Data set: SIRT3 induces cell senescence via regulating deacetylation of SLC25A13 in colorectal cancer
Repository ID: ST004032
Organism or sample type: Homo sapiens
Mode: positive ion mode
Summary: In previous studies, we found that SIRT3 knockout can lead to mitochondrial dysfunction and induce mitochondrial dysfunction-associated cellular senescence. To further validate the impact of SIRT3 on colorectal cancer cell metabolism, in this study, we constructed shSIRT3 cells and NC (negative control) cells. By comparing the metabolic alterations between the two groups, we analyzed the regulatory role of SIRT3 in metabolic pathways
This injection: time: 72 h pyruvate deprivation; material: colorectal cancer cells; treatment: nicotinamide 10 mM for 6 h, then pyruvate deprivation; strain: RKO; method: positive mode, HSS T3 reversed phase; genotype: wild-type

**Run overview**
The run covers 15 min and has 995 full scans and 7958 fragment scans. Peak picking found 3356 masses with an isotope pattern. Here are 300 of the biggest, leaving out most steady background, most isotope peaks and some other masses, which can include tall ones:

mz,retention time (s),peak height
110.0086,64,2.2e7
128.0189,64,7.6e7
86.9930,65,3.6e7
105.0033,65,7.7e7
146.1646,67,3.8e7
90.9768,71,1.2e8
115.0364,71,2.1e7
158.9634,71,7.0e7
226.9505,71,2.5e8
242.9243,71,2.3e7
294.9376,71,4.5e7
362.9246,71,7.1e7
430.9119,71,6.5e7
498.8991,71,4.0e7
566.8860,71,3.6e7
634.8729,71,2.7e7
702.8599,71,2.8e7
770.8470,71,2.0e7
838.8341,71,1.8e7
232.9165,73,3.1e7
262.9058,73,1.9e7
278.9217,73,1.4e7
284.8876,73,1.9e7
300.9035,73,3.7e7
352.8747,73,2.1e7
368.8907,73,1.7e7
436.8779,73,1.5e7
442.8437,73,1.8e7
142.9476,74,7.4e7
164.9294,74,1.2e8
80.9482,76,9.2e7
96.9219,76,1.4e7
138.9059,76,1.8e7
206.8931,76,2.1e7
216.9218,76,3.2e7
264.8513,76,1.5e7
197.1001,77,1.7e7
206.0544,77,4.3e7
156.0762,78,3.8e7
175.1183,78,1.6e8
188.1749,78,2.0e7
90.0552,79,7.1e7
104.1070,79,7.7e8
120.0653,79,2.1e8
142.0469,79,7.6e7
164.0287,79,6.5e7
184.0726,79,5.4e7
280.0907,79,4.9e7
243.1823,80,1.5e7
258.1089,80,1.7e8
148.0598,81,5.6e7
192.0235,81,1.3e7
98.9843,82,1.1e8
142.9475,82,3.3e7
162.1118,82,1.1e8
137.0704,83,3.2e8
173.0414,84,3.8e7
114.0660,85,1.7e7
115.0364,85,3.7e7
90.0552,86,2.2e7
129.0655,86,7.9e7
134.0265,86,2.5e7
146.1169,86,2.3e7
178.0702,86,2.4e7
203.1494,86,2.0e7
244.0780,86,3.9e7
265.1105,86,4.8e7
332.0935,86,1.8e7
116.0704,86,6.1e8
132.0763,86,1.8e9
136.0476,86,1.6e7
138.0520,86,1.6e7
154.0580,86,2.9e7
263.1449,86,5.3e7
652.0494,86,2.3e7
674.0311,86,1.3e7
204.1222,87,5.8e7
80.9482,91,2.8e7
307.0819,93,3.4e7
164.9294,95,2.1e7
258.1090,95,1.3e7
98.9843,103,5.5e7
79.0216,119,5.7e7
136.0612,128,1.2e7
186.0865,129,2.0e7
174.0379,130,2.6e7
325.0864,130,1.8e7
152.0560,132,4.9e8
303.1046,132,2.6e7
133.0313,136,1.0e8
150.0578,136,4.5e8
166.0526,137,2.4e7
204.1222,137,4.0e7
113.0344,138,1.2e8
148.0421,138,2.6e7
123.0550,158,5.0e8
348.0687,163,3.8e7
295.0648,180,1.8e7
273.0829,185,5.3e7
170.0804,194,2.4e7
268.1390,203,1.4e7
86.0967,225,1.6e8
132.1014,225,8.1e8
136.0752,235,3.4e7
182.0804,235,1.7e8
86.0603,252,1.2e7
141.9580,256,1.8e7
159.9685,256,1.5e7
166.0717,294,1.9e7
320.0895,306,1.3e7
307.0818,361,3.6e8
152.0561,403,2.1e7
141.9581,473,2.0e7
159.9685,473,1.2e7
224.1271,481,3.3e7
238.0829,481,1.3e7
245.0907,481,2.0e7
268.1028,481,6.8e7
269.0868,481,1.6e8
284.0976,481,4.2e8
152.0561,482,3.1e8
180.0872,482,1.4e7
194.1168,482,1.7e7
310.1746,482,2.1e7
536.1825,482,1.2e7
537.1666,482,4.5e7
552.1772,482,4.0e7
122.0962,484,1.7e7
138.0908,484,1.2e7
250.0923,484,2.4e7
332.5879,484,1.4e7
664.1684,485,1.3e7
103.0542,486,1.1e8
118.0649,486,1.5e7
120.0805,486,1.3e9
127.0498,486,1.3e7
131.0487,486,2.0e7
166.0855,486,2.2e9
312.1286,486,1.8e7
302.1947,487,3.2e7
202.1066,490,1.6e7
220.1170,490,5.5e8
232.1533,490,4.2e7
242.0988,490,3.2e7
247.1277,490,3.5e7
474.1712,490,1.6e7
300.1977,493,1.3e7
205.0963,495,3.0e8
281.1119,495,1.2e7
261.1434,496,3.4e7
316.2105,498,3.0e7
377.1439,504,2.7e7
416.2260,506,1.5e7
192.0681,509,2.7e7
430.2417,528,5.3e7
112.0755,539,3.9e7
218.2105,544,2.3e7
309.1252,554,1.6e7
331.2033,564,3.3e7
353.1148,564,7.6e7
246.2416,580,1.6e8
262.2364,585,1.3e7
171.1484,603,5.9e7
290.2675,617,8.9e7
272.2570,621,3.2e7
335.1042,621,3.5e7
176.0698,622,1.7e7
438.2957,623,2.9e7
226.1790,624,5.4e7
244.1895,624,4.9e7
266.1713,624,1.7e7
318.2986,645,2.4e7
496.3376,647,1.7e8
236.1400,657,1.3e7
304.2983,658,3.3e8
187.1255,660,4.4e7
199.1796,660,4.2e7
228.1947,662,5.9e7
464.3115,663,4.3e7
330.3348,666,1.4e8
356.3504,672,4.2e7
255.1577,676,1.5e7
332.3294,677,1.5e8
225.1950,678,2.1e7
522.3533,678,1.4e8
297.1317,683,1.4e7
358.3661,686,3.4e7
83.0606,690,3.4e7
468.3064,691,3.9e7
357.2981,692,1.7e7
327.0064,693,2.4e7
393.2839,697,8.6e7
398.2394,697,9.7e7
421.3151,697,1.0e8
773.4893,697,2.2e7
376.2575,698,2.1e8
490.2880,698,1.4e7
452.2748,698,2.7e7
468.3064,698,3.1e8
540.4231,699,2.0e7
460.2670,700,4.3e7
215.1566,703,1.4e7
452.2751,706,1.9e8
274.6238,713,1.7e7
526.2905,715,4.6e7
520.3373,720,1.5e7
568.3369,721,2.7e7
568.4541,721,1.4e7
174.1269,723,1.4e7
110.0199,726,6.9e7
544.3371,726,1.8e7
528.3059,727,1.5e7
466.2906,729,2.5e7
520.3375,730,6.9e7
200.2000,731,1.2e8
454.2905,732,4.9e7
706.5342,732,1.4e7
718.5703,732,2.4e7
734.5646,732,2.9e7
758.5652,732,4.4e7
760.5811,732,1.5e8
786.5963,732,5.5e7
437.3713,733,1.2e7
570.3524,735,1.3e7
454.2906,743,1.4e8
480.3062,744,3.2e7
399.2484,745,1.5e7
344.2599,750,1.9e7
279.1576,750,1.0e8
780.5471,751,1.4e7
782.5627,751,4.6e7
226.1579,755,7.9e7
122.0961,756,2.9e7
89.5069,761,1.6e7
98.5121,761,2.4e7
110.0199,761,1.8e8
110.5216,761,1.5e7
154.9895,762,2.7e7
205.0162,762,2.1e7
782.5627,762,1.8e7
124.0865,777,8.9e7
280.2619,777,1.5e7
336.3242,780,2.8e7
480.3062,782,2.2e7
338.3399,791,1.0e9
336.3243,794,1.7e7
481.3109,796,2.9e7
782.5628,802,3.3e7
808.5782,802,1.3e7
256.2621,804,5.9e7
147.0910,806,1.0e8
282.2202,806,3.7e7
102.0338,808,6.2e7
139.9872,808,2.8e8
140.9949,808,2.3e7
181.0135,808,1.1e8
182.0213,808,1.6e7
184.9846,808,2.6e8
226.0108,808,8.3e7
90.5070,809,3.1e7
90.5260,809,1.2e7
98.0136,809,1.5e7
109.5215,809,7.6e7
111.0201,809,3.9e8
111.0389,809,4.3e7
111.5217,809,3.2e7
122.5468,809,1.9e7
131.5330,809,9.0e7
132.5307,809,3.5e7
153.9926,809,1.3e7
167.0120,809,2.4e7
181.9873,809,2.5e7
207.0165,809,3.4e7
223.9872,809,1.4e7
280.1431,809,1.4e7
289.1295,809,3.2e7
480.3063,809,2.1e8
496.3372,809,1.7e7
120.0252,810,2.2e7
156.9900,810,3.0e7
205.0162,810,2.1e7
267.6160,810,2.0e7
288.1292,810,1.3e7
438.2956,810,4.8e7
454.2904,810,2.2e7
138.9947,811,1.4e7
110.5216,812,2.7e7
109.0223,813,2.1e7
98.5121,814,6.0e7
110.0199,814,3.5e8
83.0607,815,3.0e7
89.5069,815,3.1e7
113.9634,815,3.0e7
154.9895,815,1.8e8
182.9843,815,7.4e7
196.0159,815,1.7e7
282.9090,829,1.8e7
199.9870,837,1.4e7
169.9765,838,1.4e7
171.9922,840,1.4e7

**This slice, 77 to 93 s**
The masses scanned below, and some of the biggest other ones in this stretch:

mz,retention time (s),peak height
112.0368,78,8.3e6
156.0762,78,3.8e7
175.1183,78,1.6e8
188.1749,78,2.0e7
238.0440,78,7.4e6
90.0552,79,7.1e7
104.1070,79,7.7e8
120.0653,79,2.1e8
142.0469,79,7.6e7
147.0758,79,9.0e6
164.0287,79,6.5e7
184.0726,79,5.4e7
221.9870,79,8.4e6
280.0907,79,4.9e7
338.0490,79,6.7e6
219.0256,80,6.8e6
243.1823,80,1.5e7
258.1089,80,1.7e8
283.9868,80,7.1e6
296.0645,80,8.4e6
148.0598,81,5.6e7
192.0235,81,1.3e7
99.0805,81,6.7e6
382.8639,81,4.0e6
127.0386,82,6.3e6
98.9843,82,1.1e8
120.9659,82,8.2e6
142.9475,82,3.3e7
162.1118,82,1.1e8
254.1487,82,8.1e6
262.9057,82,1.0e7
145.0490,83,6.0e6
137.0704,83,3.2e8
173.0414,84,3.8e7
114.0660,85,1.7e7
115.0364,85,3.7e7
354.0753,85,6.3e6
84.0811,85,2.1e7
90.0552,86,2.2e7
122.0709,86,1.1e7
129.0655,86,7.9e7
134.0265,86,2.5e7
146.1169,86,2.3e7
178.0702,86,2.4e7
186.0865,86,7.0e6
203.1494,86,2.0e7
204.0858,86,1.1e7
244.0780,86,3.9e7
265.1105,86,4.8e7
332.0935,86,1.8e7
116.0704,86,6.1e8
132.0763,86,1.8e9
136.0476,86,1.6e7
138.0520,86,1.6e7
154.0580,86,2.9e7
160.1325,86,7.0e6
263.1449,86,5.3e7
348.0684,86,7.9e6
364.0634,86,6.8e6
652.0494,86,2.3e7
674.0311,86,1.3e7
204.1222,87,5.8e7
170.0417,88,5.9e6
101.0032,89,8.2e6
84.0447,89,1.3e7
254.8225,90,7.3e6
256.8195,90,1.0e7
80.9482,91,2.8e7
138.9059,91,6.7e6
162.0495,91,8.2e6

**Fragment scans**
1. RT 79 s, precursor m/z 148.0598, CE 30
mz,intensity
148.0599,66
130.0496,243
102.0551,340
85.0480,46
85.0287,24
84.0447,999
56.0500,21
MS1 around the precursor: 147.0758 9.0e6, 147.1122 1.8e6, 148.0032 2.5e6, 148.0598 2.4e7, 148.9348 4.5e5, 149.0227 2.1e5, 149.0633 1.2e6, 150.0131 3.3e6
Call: Putatively glutamic acid (C5H9NO4, [M+H]+): NC(CCC(=O)O)C(=O)O. (Carboxylic acids and derivatives).
Assigned peaks: m/z 148.0599 precursor; m/z 130.0496 C5H8NO3+ loss of H2O; m/z 102.0551 C4H8NO2+ loss of CH2O2; m/z 85.0287 C4H5O2+ loss of CH5NO2; m/z 84.0447 C4H6NO+ loss of CH2O2 + H2O; m/z 56.0500 C3H6N+ loss of C2H4O4

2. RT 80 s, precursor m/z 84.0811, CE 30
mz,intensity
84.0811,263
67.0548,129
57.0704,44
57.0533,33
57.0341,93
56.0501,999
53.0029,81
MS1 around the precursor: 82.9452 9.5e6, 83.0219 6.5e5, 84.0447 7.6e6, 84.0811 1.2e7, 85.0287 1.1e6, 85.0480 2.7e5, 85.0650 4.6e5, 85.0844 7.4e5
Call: C5H10N+; most likely C5H9N as [M+H]+. No structure assigned.
Ranked candidates for C5H9N [M+H]+: Pentanenitrile, CCCCC#N: 0.31; 2-methyl-3-methylideneazetidine, C=C1CNC1C: 0.04; other: 0.65
Assigned peaks: m/z 84.0811 precursor; m/z 67.0548 C5H7+ loss of NH3; m/z 57.0704 C4H9+ loss of HCN; m/z 56.0501 C3H6N+ loss of C2H4

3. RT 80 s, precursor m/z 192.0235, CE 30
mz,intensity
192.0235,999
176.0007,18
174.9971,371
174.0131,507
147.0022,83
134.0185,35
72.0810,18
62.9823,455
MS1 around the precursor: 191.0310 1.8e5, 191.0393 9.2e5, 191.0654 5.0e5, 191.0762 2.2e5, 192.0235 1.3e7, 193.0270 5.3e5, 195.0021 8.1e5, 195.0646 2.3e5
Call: Appears at about the same time as scan 1, and the two masses fit one molecule, C5H9NO4, as [M+H]+ there and [M+2Na-H]+ here. From this scan alone: Precursor loses NH3 to 174.9971, H2O to 174.0131, CH3NO to 147.0022, C5H7NO3 to 62.9823. No confident formula. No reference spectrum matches.

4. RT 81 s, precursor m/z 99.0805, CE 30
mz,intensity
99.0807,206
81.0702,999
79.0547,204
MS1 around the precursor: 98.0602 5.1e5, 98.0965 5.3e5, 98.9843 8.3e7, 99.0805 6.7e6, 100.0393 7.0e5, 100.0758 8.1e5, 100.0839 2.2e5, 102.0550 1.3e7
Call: C6H11O+; most likely C6H10O as [M+H]+. No structure assigned. The spectrum may be mixed.
Ranked candidates for C6H10O [M+H]+: Cyclohexanone, O=C1CCCCC1: 0.23; 4-Hexenal, CC=CCCC=O: 0.06; 5-Hexene-2-one, C=CCCC(C)=O: 0.03; other: 0.68
Assigned peaks: m/z 99.0807 precursor; m/z 81.0702 C6H9+ loss of H2O

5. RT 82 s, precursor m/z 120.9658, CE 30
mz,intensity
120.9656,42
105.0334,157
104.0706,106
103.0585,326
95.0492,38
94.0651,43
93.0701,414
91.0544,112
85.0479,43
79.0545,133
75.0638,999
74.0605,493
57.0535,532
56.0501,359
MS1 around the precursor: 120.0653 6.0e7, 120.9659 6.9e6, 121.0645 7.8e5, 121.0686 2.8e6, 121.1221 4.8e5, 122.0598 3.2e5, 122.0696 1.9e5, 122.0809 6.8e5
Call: No confident formula. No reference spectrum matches.

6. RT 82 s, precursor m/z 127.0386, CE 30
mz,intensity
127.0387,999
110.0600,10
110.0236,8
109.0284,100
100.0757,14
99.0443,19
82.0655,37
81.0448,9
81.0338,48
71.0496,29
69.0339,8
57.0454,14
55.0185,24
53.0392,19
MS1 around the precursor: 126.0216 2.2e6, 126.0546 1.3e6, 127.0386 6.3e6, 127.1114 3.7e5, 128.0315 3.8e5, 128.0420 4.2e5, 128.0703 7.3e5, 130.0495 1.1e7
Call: Composition C6H7O3+; not identified further.
Assigned peaks: m/z 127.0387 precursor; m/z 109.0284 C6H5O2+ loss of H2O; m/z 99.0443 C5H7O2+ loss of CO; m/z 81.0338 C5H5O+ loss of CH2O2; m/z 71.0496 C4H7O+ loss of C2O2; m/z 69.0339 C4H5O+ loss of C2H2O2; m/z 55.0185 C3H3O+ loss of C3H4O2; m/z 53.0392 C4H5+ loss of C2H2O3

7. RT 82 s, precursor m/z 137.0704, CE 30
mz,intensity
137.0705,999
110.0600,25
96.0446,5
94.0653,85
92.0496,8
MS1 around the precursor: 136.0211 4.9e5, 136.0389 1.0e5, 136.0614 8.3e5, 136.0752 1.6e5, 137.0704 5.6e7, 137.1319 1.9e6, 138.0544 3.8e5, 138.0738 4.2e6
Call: [M]+ of C7H9N2O, probably 1-Methylnicotinamide, C[n+]1cccc(C(N)=O)c1. Class: Pyridines and derivatives.
Ranked candidates for C7H9N2O [M]+: 1-Methylnicotinamide, C[n+]1cccc(C(N)=O)c1: 0.88; other: 0.12
Assigned peaks: m/z 137.0705 precursor; m/z 110.0600 C6H8NO+ loss of HCN; m/z 96.0446 C5H6NO+ loss of C2H3N; m/z 94.0653 C6H8N+ loss of HNCO; m/z 92.0496 C6H6N+ loss of CH3NO

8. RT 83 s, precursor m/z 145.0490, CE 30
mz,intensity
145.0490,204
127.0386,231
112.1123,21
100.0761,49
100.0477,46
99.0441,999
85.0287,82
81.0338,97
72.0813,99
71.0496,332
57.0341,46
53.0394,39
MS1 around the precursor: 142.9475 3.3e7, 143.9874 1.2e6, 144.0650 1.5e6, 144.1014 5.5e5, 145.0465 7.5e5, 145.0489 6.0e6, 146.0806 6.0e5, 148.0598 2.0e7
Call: Composition C6H9O4+; not identified further.
Assigned peaks: m/z 145.0490 precursor; m/z 127.0386 C6H7O3+ loss of H2O; m/z 99.0441 C5H7O2+ loss of CH2O2; m/z 85.0287 C4H5O2+ loss of C2H4O2; m/z 81.0338 C5H5O+ loss of CH2O2 + H2O; m/z 71.0496 C4H7O+ loss of C2H2O3; m/z 57.0341 C3H5O+ loss of C3H4O3

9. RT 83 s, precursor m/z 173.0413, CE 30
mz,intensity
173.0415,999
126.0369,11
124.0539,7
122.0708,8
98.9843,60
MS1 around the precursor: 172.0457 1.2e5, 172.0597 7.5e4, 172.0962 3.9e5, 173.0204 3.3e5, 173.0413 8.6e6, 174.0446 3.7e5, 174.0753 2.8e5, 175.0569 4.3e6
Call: Composition C3H5N6O3+; not identified further. Possibly formed in the source.

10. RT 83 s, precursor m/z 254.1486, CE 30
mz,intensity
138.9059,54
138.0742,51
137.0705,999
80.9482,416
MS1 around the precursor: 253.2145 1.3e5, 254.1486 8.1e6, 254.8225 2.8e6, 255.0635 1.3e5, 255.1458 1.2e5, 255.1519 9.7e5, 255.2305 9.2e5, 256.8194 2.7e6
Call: Ion formula probably C12H20N3O3+.
Assigned peaks: m/z 137.0705 C7H9N2O+

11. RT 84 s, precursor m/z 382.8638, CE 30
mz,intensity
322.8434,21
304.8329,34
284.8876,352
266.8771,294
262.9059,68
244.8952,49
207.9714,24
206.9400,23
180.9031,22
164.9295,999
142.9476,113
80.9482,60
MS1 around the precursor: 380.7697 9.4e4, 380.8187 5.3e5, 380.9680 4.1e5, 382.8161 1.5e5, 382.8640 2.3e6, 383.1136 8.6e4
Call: Reads as inorganic or metal-containing ion.

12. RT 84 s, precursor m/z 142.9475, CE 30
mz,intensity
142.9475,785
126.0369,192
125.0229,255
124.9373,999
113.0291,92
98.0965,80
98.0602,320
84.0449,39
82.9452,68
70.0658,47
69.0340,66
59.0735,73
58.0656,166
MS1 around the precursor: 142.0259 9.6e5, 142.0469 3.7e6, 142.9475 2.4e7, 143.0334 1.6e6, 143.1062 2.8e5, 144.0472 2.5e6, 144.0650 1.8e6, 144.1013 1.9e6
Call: Precursor loses H2O to 124.9373. No confident formula. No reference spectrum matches.

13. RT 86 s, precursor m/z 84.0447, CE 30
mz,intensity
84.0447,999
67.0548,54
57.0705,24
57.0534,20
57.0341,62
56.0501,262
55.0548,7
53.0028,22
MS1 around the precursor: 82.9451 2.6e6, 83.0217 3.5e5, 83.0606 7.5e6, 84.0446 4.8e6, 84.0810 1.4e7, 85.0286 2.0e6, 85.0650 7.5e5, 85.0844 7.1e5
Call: C4H6NO+; most likely C4H5NO as [M+H]+. No structure assigned. The spectrum may be mixed.
Assigned peaks: m/z 84.0447 precursor; m/z 57.0341 C3H5O+ loss of HCN; m/z 56.0501 C3H6N+ loss of CO; m/z 53.0028 C3HO+ loss of CH5N

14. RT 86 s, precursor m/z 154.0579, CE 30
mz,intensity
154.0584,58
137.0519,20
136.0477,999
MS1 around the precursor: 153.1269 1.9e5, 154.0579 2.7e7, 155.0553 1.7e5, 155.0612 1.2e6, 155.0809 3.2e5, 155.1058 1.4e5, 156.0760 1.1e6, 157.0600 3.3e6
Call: [M+Na]+ of C4H9N3O2, probably Creatine, CN(CC(=O)O)C(=N)N. Class: Carboxylic acids and derivatives.
Ranked candidates for C4H9N3O2 [M+Na]+: Creatine, CN(CC(=O)O)C(=N)N: 0.78; 2-carbamimidamidopropanoic acid, CC(NC(=N)N)C(=O)O: 0.05; other: 0.17
Assigned peaks: m/z 154.0584 precursor; m/z 136.0477 C4H7N3NaO+ loss of H2O

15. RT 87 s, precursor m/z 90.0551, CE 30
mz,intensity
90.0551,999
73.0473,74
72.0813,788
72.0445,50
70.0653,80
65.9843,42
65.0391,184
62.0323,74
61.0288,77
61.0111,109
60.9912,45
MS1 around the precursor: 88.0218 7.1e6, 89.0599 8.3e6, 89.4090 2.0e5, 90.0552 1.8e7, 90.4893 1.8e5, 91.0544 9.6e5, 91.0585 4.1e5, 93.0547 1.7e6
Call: Ion formula probably C3H8NO2+.

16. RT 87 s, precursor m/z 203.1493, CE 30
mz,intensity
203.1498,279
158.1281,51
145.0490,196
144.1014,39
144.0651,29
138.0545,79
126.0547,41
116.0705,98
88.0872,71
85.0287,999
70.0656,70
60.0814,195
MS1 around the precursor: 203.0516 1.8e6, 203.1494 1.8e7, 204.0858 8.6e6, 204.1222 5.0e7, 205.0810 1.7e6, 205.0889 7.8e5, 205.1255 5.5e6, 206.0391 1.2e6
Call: C8H19N4O2+; most likely C8H18N4O2 as [M+H]+. No structure assigned. Class: Carboxylic acids and derivatives.
Ranked candidates for C8H18N4O2 [M+H]+: Symmetric dimethylarginine, CN=C(NC)NCCCC(N)C(=O)O: 0.21; other: 0.79
Assigned peaks: m/z 203.1498 precursor; m/z 158.1281 C7H16N3O+ loss of CH3NO; m/z 116.0705 C5H10NO2+ loss of C3H9N3; m/z 88.0872 C3H10N3+; m/z 85.0287 C4H5O2+; m/z 70.0656 C4H8N+; m/z 60.0814 C3H10N+

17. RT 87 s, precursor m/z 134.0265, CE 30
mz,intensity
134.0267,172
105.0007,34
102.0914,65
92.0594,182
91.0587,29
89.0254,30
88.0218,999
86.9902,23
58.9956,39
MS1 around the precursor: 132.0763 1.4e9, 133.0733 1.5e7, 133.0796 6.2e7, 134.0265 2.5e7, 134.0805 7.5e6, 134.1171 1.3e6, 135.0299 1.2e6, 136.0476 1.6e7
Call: [M+H]+ of C4H7NO2S, probably Thiazolidine-4-carboxylic acid, O=C(O)C1CSCN1. Class: Carboxylic acids and derivatives.
Ranked candidates for C4H7NO2S [M+H]+: Thiazolidine-4-carboxylic acid, O=C(O)C1CSCN1: 0.83; other: 0.17
Assigned peaks: m/z 134.0267 precursor; m/z 88.0218 C3H6NS+ loss of CH2O2

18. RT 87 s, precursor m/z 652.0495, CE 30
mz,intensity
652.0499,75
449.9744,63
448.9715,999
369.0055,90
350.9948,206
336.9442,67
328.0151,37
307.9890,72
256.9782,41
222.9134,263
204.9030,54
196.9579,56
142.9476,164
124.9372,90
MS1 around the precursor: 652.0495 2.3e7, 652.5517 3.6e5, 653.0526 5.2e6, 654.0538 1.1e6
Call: Reads as inorganic or metal-containing ion.

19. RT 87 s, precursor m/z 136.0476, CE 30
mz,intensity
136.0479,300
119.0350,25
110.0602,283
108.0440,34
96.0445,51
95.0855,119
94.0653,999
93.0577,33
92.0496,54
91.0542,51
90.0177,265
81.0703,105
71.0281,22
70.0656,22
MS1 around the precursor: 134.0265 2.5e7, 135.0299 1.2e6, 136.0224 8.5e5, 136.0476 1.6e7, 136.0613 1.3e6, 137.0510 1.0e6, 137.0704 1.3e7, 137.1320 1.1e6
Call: Comes out with scan 14, whose fragments include this mass, so it may be a piece broken off in the ion source. Without that clue: Ion formula probably C4H7N3NaO+. Another ion of the same compound would help confirm this.

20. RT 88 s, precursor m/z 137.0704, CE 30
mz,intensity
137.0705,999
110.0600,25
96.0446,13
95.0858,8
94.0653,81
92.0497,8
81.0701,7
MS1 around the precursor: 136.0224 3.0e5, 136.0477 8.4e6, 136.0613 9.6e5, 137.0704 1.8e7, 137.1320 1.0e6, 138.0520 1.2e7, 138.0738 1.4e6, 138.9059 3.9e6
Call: Composition C7H9N2O+; not identified further. Class: Pyridines and derivatives.
Assigned peaks: m/z 137.0705 precursor; m/z 110.0600 C6H8NO+ loss of HCN; m/z 96.0446 C5H6NO+ loss of C2H3N; m/z 94.0653 C6H8N+ loss of HNCO; m/z 92.0497 C6H6N+ loss of CH3NO; m/z 81.0701 C6H9+ loss of CN2O

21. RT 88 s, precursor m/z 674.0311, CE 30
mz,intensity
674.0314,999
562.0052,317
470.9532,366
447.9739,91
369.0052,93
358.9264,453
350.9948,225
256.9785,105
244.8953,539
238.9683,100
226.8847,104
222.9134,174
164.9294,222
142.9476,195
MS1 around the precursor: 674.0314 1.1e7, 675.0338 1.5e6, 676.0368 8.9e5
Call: Reads as inorganic or metal-containing ion.

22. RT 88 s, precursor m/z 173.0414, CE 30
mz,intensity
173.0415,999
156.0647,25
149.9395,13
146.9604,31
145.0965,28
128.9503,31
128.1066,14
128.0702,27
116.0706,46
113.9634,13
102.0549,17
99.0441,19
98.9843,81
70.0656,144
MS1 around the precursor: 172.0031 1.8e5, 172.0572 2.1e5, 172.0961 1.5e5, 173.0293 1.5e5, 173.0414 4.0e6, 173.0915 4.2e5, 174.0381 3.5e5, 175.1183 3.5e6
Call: Ion formula probably C3H5N6O3+. Possibly formed in the source.

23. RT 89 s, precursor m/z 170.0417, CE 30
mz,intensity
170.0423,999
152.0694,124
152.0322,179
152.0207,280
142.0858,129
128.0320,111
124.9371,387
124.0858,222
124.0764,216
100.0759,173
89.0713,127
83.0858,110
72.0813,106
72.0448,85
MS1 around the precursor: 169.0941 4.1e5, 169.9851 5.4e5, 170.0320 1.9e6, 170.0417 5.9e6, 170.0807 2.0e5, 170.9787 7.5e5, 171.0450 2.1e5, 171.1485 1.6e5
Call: Composition C5H9NNaO4+; not identified further.

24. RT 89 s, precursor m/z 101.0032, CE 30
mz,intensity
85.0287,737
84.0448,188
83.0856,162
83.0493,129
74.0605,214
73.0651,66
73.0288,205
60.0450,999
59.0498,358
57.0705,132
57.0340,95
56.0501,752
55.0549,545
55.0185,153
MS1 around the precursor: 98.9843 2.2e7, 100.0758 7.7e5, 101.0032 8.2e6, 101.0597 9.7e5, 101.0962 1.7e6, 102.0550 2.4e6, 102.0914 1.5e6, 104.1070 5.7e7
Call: No confident formula. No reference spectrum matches.

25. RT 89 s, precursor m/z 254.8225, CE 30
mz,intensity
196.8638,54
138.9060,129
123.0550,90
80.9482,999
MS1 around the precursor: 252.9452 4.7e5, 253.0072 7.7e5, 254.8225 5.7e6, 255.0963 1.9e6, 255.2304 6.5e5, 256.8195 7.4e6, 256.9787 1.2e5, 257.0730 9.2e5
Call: Reads as inorganic or metal-containing ion.

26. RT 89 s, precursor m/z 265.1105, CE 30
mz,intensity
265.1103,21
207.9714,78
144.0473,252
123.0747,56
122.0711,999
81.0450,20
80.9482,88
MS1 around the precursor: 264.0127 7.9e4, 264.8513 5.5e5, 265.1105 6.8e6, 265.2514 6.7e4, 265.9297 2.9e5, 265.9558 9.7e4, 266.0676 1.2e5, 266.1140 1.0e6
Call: Composition C12H17N4OS+; not identified further. Class: Diazines.
Assigned peaks: m/z 265.1103 precursor; m/z 144.0473 C6H10NOS+; m/z 122.0711 C6H8N3+

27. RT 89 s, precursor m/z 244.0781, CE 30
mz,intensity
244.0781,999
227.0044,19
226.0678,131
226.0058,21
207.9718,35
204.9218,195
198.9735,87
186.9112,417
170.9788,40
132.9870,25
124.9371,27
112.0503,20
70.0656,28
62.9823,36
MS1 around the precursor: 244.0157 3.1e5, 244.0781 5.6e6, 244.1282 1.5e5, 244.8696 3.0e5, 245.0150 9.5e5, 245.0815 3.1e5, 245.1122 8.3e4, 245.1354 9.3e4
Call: Composition C8H15NNaO6+; not identified further. This scan alone may not settle the call.

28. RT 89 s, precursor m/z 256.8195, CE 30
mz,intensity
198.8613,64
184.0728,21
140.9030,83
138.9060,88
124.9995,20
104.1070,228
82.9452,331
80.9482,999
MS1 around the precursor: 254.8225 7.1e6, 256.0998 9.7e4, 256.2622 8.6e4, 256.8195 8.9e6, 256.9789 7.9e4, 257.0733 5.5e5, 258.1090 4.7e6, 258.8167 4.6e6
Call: Reads as inorganic or metal-containing ion.

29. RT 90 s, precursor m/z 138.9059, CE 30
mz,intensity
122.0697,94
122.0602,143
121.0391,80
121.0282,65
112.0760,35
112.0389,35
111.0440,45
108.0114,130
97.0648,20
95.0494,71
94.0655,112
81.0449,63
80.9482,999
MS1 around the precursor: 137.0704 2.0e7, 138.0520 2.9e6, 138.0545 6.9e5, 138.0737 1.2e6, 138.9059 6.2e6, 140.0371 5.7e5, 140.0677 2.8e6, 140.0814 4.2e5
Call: No confident formula. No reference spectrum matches.

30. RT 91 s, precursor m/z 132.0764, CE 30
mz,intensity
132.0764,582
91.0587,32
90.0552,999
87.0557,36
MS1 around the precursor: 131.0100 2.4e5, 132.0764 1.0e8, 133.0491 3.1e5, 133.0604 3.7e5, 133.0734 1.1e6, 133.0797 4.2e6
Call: Appears at about the same time as scan 14, and the two masses fit one molecule, C4H9N3O2, as [M+Na]+ there and [M+H]+ here. [M+H]+ of C4H9N3O2, probably Creatine, CN(CC(=O)O)C(=N)N. Class: Carboxylic acids and derivatives.
Ranked candidates for C4H9N3O2 [M+H]+: Creatine, CN(CC(=O)O)C(=N)N: 0.85; other: 0.15
Assigned peaks: m/z 132.0764 precursor; m/z 90.0552 C3H8NO2+ loss of CH2N2

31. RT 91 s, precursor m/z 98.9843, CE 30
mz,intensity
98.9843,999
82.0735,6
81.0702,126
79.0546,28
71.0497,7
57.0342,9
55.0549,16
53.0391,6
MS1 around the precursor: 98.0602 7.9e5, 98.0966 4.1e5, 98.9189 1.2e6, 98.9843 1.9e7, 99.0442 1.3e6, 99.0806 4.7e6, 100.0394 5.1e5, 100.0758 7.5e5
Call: No confident formula. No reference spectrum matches.

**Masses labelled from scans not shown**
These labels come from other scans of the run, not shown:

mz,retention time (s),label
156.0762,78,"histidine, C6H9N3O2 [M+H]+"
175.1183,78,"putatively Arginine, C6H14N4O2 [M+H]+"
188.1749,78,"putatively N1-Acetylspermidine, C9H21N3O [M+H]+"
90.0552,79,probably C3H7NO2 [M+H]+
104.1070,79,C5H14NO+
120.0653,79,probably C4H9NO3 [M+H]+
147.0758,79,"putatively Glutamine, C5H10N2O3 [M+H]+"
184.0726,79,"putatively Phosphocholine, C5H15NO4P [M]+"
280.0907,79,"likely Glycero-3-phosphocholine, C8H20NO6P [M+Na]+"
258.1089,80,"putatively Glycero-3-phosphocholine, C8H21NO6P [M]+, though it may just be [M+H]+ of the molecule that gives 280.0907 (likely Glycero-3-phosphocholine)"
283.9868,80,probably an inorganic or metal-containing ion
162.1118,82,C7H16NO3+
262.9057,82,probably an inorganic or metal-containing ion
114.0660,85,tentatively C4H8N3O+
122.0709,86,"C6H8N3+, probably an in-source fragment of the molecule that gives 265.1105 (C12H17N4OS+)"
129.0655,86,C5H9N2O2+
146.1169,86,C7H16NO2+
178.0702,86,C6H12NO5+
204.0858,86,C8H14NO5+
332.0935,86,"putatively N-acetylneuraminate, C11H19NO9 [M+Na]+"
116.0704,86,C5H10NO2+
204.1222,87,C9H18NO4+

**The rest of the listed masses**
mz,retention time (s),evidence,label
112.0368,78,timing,probably [M+Na]+ of the molecule that gives 90.0552 (C3H7NO2)
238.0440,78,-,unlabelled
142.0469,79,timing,probably [M+Na]+ of the molecule that gives 120.0653 (C4H9NO3)
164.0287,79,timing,probably [M+2Na-H]+ of the molecule that gives 120.0653 (C4H9NO3)
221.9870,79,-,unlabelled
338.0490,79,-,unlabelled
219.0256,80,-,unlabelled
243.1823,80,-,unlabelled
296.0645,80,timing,probably [M+K]+ of the molecule that gives 280.0907 (likely Glycero-3-phosphocholine)
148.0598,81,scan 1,"putatively glutamic acid, C5H9NO4 [M+H]+"
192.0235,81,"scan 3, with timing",probably [M+2Na-H]+ of the molecule that gives 148.0598 (putatively glutamic acid)
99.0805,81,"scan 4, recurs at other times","probably C6H10O [M+H]+ (the spectrum may be mixed) (perhaps background, or a peak's tail)"
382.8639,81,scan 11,probably an inorganic or metal-containing ion
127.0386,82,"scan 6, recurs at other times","C6H7O3+ (perhaps background, or a peak's tail)"
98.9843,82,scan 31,unlabelled
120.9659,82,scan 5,unlabelled
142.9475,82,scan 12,unlabelled
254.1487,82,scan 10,tentatively C12H20N3O3+
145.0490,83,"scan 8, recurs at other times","C6H9O4+ (perhaps background, or a peak's tail)"
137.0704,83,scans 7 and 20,"likely 1-Methylnicotinamide, C7H9N2O [M]+"
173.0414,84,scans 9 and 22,probably C3H5N6O3+
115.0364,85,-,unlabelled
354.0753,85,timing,probably [M+2Na-H]+ of the molecule that gives 332.0935 (putatively N-acetylneuraminate)
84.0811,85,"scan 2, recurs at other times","probably C5H9N [M+H]+ (perhaps background, or a peak's tail)"
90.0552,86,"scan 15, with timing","C3H8NO2+, probably an in-source fragment of the molecule that gives 132.0763 (likely Creatine)"
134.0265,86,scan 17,"likely Thiazolidine-4-carboxylic acid, C4H7NO2S [M+H]+"
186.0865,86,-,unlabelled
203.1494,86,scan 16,probably C8H18N4O2 [M+H]+
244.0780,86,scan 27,probably C8H15NNaO6+
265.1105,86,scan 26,C12H17N4OS+
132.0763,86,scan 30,"likely Creatine, C4H9N3O2 [M+H]+"
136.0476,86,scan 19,tentatively C4H7N3NaO+
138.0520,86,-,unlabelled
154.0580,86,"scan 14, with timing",probably [M+Na]+ of the molecule that gives 132.0763 (likely Creatine)
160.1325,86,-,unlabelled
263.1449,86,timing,probably [2M+H]+ of the molecule that gives 132.0763 (likely Creatine)
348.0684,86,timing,probably [M+K]+ of the molecule that gives 332.0935 (putatively N-acetylneuraminate)
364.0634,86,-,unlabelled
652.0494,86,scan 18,probably an inorganic or metal-containing ion
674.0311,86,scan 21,probably an inorganic or metal-containing ion
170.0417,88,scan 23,probably C5H9NNaO4+
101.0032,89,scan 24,unlabelled
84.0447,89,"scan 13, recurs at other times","probably C4H5NO [M+H]+ (the spectrum may be mixed) (perhaps background, or a peak's tail)"
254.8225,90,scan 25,probably an inorganic or metal-containing ion
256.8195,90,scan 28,probably an inorganic or metal-containing ion
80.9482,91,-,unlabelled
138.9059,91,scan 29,unlabelled
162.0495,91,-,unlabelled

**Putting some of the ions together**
- At 79 s, 2 masses probably come from one molecule, likely Glycero-3-phosphocholine (C8H20NO6P): 280.0907 [M+Na]+ and 296.0645 [M+K]+.
- At 79 s, 3 masses probably come from one molecule, C4H9NO3: 120.0653 [M+H]+, 142.0469 [M+Na]+ and 164.0287 [M+2Na-H]+.
- At 79 s, 2 masses probably come from one molecule, C3H7NO2: 90.0552 [M+H]+ and 112.0368 [M+Na]+.
- At 81 s, 2 masses probably come from one molecule, putatively glutamic acid (C5H9NO4): 148.0598 [M+H]+ and 192.0235 [M+2Na-H]+.
- At 86 s, 3 masses probably come from one molecule, putatively N-acetylneuraminate (C11H19NO9): 332.0935 [M+Na]+, 348.0684 [M+K]+ and 354.0753 [M+2Na-H]+.
- At 86 s, 4 masses probably come from one molecule, likely Creatine (C4H9N3O2): 132.0763 [M+H]+, 154.0580 [M+Na]+, 263.1449 [2M+H]+ and 90.0552 fragment.